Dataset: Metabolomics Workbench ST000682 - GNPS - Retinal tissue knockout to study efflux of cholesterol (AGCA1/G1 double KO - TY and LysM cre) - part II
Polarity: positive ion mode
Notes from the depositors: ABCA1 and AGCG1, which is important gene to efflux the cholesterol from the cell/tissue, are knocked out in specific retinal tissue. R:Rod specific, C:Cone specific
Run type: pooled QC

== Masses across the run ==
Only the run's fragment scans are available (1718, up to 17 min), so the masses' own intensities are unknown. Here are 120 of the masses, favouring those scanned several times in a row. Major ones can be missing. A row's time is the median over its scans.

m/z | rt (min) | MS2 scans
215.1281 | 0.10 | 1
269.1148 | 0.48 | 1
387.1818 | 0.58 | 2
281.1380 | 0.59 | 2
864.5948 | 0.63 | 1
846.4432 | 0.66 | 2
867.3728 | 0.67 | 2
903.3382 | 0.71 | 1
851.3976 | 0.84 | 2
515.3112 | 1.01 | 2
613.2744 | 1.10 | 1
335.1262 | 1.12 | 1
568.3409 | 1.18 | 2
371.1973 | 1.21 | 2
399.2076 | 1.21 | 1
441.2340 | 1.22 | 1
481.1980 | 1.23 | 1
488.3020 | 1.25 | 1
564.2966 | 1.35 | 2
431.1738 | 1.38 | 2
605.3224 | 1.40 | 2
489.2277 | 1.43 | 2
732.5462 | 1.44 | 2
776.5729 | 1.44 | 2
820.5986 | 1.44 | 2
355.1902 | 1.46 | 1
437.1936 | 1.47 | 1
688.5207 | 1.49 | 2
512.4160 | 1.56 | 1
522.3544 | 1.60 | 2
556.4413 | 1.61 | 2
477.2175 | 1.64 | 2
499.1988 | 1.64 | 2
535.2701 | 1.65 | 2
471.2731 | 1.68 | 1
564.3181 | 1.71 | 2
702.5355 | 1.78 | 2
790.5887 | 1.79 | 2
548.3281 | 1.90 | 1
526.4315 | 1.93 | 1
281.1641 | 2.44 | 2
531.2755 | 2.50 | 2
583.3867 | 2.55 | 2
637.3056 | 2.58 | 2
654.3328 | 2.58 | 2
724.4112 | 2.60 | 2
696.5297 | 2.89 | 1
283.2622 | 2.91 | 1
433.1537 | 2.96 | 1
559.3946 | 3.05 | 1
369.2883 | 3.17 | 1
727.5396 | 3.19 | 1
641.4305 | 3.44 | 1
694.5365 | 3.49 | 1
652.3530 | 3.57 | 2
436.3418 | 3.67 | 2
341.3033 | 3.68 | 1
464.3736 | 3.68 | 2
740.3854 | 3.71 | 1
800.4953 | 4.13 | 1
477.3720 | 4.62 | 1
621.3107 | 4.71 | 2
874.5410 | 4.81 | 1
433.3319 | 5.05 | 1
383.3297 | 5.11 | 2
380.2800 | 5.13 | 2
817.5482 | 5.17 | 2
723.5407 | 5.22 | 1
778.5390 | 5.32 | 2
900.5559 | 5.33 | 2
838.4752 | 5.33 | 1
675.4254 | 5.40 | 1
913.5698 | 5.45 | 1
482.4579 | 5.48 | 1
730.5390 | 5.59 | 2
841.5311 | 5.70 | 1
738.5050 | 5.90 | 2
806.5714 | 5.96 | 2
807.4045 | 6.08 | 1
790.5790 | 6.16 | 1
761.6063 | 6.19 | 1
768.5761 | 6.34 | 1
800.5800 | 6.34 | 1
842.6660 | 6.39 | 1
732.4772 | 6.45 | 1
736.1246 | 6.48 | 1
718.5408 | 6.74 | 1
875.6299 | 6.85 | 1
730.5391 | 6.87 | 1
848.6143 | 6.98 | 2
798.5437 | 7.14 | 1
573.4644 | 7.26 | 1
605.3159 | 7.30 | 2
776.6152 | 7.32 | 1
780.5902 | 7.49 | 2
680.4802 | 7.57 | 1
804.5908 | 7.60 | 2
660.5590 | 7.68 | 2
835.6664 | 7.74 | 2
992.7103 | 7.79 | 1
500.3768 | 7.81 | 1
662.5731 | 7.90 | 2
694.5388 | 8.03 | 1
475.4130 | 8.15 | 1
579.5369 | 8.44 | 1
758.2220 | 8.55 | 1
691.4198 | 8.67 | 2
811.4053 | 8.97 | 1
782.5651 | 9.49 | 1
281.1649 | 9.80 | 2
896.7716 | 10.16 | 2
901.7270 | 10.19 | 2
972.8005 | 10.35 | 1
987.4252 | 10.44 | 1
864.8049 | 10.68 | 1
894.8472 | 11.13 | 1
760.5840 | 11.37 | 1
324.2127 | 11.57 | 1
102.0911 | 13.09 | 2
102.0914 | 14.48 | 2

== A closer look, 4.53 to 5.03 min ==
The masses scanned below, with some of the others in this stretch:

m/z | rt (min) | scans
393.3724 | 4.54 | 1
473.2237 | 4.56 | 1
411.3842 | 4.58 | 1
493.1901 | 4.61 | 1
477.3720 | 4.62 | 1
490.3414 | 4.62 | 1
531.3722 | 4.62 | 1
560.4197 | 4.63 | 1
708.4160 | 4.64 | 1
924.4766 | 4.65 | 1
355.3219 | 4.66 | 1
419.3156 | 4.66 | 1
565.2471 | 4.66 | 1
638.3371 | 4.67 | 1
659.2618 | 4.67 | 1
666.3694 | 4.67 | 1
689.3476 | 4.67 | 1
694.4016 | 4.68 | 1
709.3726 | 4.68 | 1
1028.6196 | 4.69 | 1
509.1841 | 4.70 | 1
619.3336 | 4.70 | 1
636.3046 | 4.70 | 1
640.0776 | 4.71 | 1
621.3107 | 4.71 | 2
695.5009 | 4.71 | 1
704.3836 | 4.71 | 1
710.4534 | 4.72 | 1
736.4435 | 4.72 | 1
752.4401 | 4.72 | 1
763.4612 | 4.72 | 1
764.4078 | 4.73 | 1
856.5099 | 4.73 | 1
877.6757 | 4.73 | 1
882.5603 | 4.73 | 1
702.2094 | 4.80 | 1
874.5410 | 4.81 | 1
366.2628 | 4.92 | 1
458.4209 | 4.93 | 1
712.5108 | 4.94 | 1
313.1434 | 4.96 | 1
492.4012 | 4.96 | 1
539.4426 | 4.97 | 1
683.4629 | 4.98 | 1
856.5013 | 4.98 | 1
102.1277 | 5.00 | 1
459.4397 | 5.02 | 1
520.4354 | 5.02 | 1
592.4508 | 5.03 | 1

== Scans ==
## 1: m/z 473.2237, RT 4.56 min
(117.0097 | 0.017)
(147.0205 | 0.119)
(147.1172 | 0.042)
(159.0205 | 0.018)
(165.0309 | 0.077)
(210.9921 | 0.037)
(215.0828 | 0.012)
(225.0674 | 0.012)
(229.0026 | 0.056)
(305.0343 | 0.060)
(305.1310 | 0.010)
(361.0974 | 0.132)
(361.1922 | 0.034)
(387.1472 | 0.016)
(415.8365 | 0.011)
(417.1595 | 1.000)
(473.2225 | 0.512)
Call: Losses from the precursor: C4H8 to 417.1595. Candidate ion formulas, none certain: C23H39O6P2+, score 0.10. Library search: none.

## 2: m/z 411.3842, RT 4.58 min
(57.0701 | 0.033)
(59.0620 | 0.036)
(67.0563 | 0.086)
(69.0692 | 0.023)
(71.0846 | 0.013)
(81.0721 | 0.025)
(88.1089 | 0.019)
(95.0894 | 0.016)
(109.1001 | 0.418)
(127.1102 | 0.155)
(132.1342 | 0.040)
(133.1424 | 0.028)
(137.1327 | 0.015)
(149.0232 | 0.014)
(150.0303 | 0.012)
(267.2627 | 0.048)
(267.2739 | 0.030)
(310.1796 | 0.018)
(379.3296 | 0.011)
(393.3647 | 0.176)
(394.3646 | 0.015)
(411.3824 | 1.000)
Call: Low-mass fragments fit 69.0692 C5H9+, 57.0701 C4H9+. No confident formula. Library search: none.

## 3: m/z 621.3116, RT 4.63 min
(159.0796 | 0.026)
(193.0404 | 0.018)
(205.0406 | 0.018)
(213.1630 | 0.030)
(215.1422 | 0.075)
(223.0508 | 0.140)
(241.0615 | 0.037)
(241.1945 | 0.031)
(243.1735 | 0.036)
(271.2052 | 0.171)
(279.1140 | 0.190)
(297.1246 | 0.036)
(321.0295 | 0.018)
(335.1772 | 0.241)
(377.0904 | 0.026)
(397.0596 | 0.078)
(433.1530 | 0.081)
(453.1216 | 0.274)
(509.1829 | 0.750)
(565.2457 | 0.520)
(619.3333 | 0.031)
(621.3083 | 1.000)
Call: Ion C33H51O7P2+, likely [M+H]+ of C33H50O7P2; structure open. Likely class: Benzene and substituted derivatives.
Peak assignments:
  621.3083 = C33H51O7P2+ (precursor)
  565.2457 = C29H43O7P2+ (loss of C4H8)
  509.1829 = C25H35O7P2+
  453.1216 = C21H27O7P2+
  433.1530 = C19H31O7P2+
  397.0596 = C17H19O7P2+
  297.1246 = C15H22O4P+
  279.1140 = C15H20O3P+
  271.2052 = C19H27O+
  243.1735 = C17H23O+
  241.1945 = C18H25+
  241.0615 = C11H14O4P+
  215.1422 = C15H19O+
  213.1630 = C16H21+

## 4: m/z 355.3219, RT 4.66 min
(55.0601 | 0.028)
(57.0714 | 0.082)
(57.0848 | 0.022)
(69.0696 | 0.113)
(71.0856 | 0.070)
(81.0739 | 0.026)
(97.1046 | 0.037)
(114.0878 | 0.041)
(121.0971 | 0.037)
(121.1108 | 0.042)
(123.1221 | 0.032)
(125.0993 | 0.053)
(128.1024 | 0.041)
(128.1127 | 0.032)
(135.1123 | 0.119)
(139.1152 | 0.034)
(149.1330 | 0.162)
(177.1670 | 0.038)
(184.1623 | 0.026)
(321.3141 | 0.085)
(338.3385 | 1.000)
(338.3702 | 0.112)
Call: Ion formula probably C22H43O3+. Much of the strong signal is not assigned to this ion.

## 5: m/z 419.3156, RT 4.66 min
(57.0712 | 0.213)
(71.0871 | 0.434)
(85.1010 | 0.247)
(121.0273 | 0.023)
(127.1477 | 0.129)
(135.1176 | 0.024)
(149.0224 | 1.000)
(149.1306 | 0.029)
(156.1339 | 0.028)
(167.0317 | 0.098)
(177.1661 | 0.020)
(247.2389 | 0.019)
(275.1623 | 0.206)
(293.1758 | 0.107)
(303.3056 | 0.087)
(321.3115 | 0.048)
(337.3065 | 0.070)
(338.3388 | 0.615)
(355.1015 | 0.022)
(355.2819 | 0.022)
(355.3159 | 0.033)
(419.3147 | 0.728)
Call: Ion formula probably C26H43O4+. This spectrum alone may not be enough to confirm it.
Peak assignments:
  419.3147 = C26H43O4+ (precursor)
  303.3056 = C22H39+
  293.1758 = C17H25O4+
  275.1623 = C17H23O3+
  149.0224 = C8H5O3+
  127.1477 = C9H19+
  85.1010 = C6H13+

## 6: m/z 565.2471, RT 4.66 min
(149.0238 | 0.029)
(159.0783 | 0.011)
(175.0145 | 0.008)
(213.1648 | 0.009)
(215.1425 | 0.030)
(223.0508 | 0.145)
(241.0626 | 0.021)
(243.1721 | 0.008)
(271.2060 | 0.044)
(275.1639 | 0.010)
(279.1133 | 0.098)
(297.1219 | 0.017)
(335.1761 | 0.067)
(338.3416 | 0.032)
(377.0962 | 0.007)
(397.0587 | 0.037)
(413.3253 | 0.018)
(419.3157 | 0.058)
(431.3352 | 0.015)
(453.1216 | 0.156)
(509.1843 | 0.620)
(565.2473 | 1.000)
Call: Ion formula probably C29H43O7P2+.
Peak assignments:
  565.2473 = C29H43O7P2+ (precursor)
  509.1843 = C25H35O7P2+ (loss of C4H8)
  453.1216 = C21H27O7P2+
  419.3157 = C26H43O4+
  397.0587 = C17H19O7P2+
  271.2060 = C19H27O+
  215.1425 = C15H19O+
  149.0238 = C8H5O3+

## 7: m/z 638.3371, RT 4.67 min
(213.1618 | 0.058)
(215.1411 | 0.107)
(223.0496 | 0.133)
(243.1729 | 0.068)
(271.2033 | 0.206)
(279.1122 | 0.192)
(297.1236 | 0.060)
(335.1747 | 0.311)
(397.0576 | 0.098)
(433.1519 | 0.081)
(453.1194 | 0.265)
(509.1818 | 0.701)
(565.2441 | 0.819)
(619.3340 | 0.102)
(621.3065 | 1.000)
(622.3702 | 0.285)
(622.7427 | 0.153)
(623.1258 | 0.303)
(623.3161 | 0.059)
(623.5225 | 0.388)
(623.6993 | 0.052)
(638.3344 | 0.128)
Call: Appears at about the same time as scan 3, and together they fit one molecule, C33H50O7P2, as [M+H]+ there and [M+NH4]+ here. The ion is then C33H54NO7P2+.
Peak assignments:
  638.3344 = C33H54NO7P2+ (precursor)
  621.3065 = C33H51O7P2+ (loss of NH3)
  565.2441 = C29H43O7P2+ (loss of C4H11N)
  509.1818 = C25H35O7P2+
  453.1194 = C21H27O7P2+
  433.1519 = C19H31O7P2+
  397.0576 = C17H19O7P2+
  297.1236 = C15H22O4P+
  279.1122 = C8H25O6P2+
  243.1729 = C17H23O+
  223.0496 = C4H17O6P2+

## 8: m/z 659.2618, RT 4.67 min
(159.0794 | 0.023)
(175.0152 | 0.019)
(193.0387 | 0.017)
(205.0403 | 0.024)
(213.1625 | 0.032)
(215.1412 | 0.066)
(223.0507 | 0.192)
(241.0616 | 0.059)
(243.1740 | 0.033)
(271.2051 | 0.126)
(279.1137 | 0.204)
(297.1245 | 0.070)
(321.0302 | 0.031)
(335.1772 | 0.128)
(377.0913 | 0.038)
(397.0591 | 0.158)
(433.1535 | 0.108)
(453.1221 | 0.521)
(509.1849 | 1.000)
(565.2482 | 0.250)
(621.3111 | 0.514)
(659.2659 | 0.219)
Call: Elutes with scan 3, and the two masses fit one molecule, C33H50O7P2, as [M+H]+ there and [M+K]+ here. The ion is then C33H50KO7P2+.
Possible structures for C33H50O7P2 [M+K]+ (probability):
  CC(C)(C)c1ccc(OP2OCC3(CO2)COP(=O)(Oc2ccc(C(C)(C)C)cc2C(C)(C)C)OC3)c(C(C)(C)C)c1, p=0.21
  CC(C)(C)c1ccc(OP2(=O)OCC3(CO2)COP(=O)(c2ccc(C(C)(C)C)cc2C(C)(C)C)OC3)c(C(C)(C)C)c1 (in silico), p=0.04
  other, p=0.75
Peak assignments:
  659.2659 = C33H50KO7P2+ (precursor)
  271.2051 = C19H27O+

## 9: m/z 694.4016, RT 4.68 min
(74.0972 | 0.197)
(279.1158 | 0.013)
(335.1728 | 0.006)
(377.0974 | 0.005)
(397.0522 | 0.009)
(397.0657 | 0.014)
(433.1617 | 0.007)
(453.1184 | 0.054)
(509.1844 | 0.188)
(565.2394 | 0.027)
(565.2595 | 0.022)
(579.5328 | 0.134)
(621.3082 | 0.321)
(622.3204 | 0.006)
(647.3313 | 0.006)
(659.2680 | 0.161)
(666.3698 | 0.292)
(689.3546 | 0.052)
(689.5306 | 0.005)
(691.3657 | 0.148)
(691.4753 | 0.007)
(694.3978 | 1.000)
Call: Losses from the precursor: C2H4 to 666.3698. Low-mass fragments fit 74.0972 C4H12N+. Candidate ion formulas, none certain: C33H60NO14+, score 0.19. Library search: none.

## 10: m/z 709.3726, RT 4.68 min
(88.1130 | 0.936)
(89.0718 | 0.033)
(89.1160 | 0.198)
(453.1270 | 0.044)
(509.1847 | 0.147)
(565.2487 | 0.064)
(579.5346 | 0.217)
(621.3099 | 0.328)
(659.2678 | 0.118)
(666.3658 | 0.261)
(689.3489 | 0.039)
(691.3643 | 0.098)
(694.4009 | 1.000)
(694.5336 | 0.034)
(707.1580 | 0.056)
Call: Losses from the precursor: HNCO to 666.3658. Low-mass fragments fit 88.1130 C5H14N+. No confident formula. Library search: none.

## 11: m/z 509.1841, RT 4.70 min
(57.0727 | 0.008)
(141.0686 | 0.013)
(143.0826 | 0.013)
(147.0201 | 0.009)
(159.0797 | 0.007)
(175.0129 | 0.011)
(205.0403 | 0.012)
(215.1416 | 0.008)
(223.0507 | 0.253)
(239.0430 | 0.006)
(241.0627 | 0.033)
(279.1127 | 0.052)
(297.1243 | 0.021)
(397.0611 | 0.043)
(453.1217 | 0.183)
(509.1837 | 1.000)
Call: Likely metal adduct ion.

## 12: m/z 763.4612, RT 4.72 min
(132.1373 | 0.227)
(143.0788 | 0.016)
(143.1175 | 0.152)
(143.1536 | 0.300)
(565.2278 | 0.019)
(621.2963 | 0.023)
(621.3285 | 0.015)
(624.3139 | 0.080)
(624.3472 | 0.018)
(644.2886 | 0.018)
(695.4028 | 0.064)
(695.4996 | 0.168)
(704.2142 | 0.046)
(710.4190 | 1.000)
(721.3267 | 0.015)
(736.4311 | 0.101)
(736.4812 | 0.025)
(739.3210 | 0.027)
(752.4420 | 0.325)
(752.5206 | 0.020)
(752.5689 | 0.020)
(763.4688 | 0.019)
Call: Low-mass fragments fit 143.1536 C8H19N2+, 132.1373 C7H18NO+. No confident formula. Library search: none.

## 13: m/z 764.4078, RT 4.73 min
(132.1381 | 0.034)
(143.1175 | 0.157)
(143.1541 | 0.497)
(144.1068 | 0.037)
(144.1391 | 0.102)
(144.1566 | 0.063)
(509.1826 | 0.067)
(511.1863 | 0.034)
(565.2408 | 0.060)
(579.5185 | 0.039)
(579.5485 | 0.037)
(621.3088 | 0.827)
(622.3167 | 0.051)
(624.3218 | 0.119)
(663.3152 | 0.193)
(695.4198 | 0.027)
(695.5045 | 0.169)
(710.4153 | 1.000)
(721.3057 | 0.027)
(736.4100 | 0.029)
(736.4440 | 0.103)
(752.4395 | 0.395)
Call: Low-mass fragments fit 144.1391 C8H18NO+, 143.1541 C8H19N2+. No confident formula. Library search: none.

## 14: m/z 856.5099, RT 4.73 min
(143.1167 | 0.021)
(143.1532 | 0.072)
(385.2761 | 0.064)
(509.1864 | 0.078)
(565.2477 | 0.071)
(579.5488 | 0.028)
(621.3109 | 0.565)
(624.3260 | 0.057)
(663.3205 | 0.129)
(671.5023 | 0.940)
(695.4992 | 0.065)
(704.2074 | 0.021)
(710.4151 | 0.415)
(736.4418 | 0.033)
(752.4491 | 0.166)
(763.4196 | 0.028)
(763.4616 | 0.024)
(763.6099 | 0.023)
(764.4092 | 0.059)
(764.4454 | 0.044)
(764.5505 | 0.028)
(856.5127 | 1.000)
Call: [M+H]+ of PS 42:10, C48H74NO10P (rule-based lipid annotation). Only the total of carbons and double bonds is known.
Peak assignments:
  856.5127 = C48H75NO10P+ (precursor)
  764.4454 = C41H67NO10P+ (loss of C7H8)
  663.3205 = C34H50NO10P+•
  624.3260 = C32H51NO9P+

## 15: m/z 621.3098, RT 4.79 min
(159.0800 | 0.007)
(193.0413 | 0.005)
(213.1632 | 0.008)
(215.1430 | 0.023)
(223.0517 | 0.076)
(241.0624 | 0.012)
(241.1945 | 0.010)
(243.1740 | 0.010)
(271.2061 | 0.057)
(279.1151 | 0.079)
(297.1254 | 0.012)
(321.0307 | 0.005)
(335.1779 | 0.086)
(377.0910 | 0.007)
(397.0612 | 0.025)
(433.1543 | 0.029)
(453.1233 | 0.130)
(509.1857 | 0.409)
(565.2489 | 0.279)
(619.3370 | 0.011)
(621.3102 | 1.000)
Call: Ion C33H51O7P2+, likely [M+H]+ of C33H50O7P2; structure open. Likely class: Benzene and substituted derivatives.
Peak assignments:
  621.3102 = C33H51O7P2+ (precursor)
  565.2489 = C29H43O7P2+ (loss of C4H8)
  509.1857 = C25H35O7P2+
  453.1233 = C21H27O7P2+
  433.1543 = C19H31O7P2+
  397.0612 = C17H19O7P2+
  271.2061 = C19H27O+
  223.0517 = C11H12O3P+
  215.1430 = C15H19O+

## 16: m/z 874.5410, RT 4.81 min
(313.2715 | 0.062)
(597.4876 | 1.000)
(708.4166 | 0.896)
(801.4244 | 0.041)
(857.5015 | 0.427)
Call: Level 4: C45H81NO13P+.
Peak assignments:
  708.4166 = C35H65O12P+•
  313.2715 = C19H37O3+

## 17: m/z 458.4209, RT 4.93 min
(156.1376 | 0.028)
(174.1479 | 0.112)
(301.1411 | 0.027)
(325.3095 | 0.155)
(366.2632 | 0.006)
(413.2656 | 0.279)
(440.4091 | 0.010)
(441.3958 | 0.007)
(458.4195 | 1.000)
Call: Ion formula probably C27H56NO4+.
Peak assignments:
  458.4195 = C27H56NO4+ (precursor)
  325.3095 = C21H41O2+
  174.1479 = C9H20NO2+
  156.1376 = C9H18NO+

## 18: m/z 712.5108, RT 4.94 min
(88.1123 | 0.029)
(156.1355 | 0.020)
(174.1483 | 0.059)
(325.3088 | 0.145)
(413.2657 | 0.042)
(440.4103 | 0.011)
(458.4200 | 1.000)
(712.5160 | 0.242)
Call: Candidate ion formulas, none certain: C36H75NO10P+, score 0.15. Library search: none.

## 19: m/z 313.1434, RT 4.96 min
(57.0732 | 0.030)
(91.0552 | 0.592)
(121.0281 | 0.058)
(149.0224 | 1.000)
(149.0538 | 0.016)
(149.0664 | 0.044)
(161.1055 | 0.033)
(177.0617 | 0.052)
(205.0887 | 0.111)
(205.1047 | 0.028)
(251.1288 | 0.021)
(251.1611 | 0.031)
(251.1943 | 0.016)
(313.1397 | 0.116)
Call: Likely Benzyl butyl phthalate, CCCCOC(=O)c1ccccc1C(=O)OCc1ccccc1 or a close isomer (C19H20O4, [M+H]+). Likely class: Benzene and substituted derivatives.
Possible structures for C19H20O4 [M+H]+ (probability):
  Benzyl butyl phthalate, CCCCOC(=O)c1ccccc1C(=O)OCc1ccccc1, p=0.44
  other, p=0.56
Peak assignments:
  313.1397 = C19H21O4+ (precursor)
  149.0224 = C8H5O3+
  121.0281 = C7H5O2+
  91.0552 = C7H7+

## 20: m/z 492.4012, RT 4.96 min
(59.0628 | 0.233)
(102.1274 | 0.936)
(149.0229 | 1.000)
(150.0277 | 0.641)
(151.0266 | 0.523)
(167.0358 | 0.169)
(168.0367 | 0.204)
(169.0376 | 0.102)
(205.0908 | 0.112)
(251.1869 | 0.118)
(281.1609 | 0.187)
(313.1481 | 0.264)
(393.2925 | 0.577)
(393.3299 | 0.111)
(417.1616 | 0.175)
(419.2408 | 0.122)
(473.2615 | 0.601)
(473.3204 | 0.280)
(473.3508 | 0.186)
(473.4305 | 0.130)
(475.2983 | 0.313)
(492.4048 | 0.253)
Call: Ion formula probably C30H54NO4+. Much of the strong signal is not assigned to this ion.

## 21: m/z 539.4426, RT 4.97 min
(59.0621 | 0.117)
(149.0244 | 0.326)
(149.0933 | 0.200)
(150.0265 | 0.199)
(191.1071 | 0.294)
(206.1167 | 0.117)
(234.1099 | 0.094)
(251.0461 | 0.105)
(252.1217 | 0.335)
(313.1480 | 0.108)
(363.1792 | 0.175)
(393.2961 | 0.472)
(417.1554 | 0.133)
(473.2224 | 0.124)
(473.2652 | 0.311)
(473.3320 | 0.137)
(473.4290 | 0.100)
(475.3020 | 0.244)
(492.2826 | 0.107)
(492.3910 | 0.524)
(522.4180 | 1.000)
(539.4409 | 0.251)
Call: Ion formula probably C31H59N2O5+.

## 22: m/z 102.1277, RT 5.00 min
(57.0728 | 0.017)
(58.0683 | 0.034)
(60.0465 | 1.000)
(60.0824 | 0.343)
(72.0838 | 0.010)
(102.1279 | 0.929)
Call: Ion formula probably C6H16N+. Much of the strong signal is not assigned to this ion.

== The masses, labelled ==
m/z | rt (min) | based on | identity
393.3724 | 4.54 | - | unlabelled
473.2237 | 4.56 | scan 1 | unlabelled
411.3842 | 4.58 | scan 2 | unlabelled
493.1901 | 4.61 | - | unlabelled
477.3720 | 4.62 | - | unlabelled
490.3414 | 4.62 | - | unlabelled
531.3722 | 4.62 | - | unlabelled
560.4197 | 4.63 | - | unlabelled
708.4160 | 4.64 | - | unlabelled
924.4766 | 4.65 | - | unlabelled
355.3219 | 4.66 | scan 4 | tentatively C22H43O3+ (the spectrum may be mixed)
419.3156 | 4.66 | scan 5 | tentatively C26H43O4+
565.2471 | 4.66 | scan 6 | tentatively C29H43O7P2+
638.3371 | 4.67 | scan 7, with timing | probably [M+NH4]+ of the molecule that gives 621.3107 (C33H50O7P2)
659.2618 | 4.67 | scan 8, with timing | probably [M+K]+ of the molecule that gives 621.3107 (C33H50O7P2)
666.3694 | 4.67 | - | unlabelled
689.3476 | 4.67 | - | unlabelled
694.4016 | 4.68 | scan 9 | unlabelled
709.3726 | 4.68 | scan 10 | unlabelled
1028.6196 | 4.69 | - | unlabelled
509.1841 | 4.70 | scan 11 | probably a metal adduct ion
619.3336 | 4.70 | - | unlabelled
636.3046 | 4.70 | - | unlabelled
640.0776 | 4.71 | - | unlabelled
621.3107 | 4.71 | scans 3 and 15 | probably C33H50O7P2 [M+H]+
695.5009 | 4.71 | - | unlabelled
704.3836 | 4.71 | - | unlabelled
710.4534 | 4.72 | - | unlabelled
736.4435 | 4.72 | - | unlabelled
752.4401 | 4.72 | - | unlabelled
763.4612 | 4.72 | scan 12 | unlabelled
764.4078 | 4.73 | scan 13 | unlabelled
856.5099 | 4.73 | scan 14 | PS 42:10, C48H74NO10P [M+H]+
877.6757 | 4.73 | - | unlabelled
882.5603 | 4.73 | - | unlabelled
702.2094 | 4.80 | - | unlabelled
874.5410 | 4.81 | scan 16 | C45H81NO13P+
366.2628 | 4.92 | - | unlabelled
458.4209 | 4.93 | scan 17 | tentatively C27H56NO4+
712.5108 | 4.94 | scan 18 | unlabelled
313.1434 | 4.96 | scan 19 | likely Benzyl butyl phthalate or an isomer, C19H20O4 [M+H]+, usually a lab contaminant
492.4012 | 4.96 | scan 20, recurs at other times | tentatively C30H54NO4+ (the spectrum may be mixed) (perhaps background, or a peak's tail)
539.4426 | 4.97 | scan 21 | tentatively C31H59N2O5+
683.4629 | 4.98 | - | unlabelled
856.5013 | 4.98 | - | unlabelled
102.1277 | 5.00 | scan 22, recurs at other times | tentatively C6H16N+ (the spectrum may be mixed) (perhaps background, or a peak's tail)
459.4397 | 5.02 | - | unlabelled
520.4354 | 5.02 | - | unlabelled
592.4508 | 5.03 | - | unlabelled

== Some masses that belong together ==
- At 4.71 min, 3 masses probably come from one molecule, C33H50O7P2: 621.3107 [M+H]+, 638.3371 [M+NH4]+ and 659.2618 [M+K]+.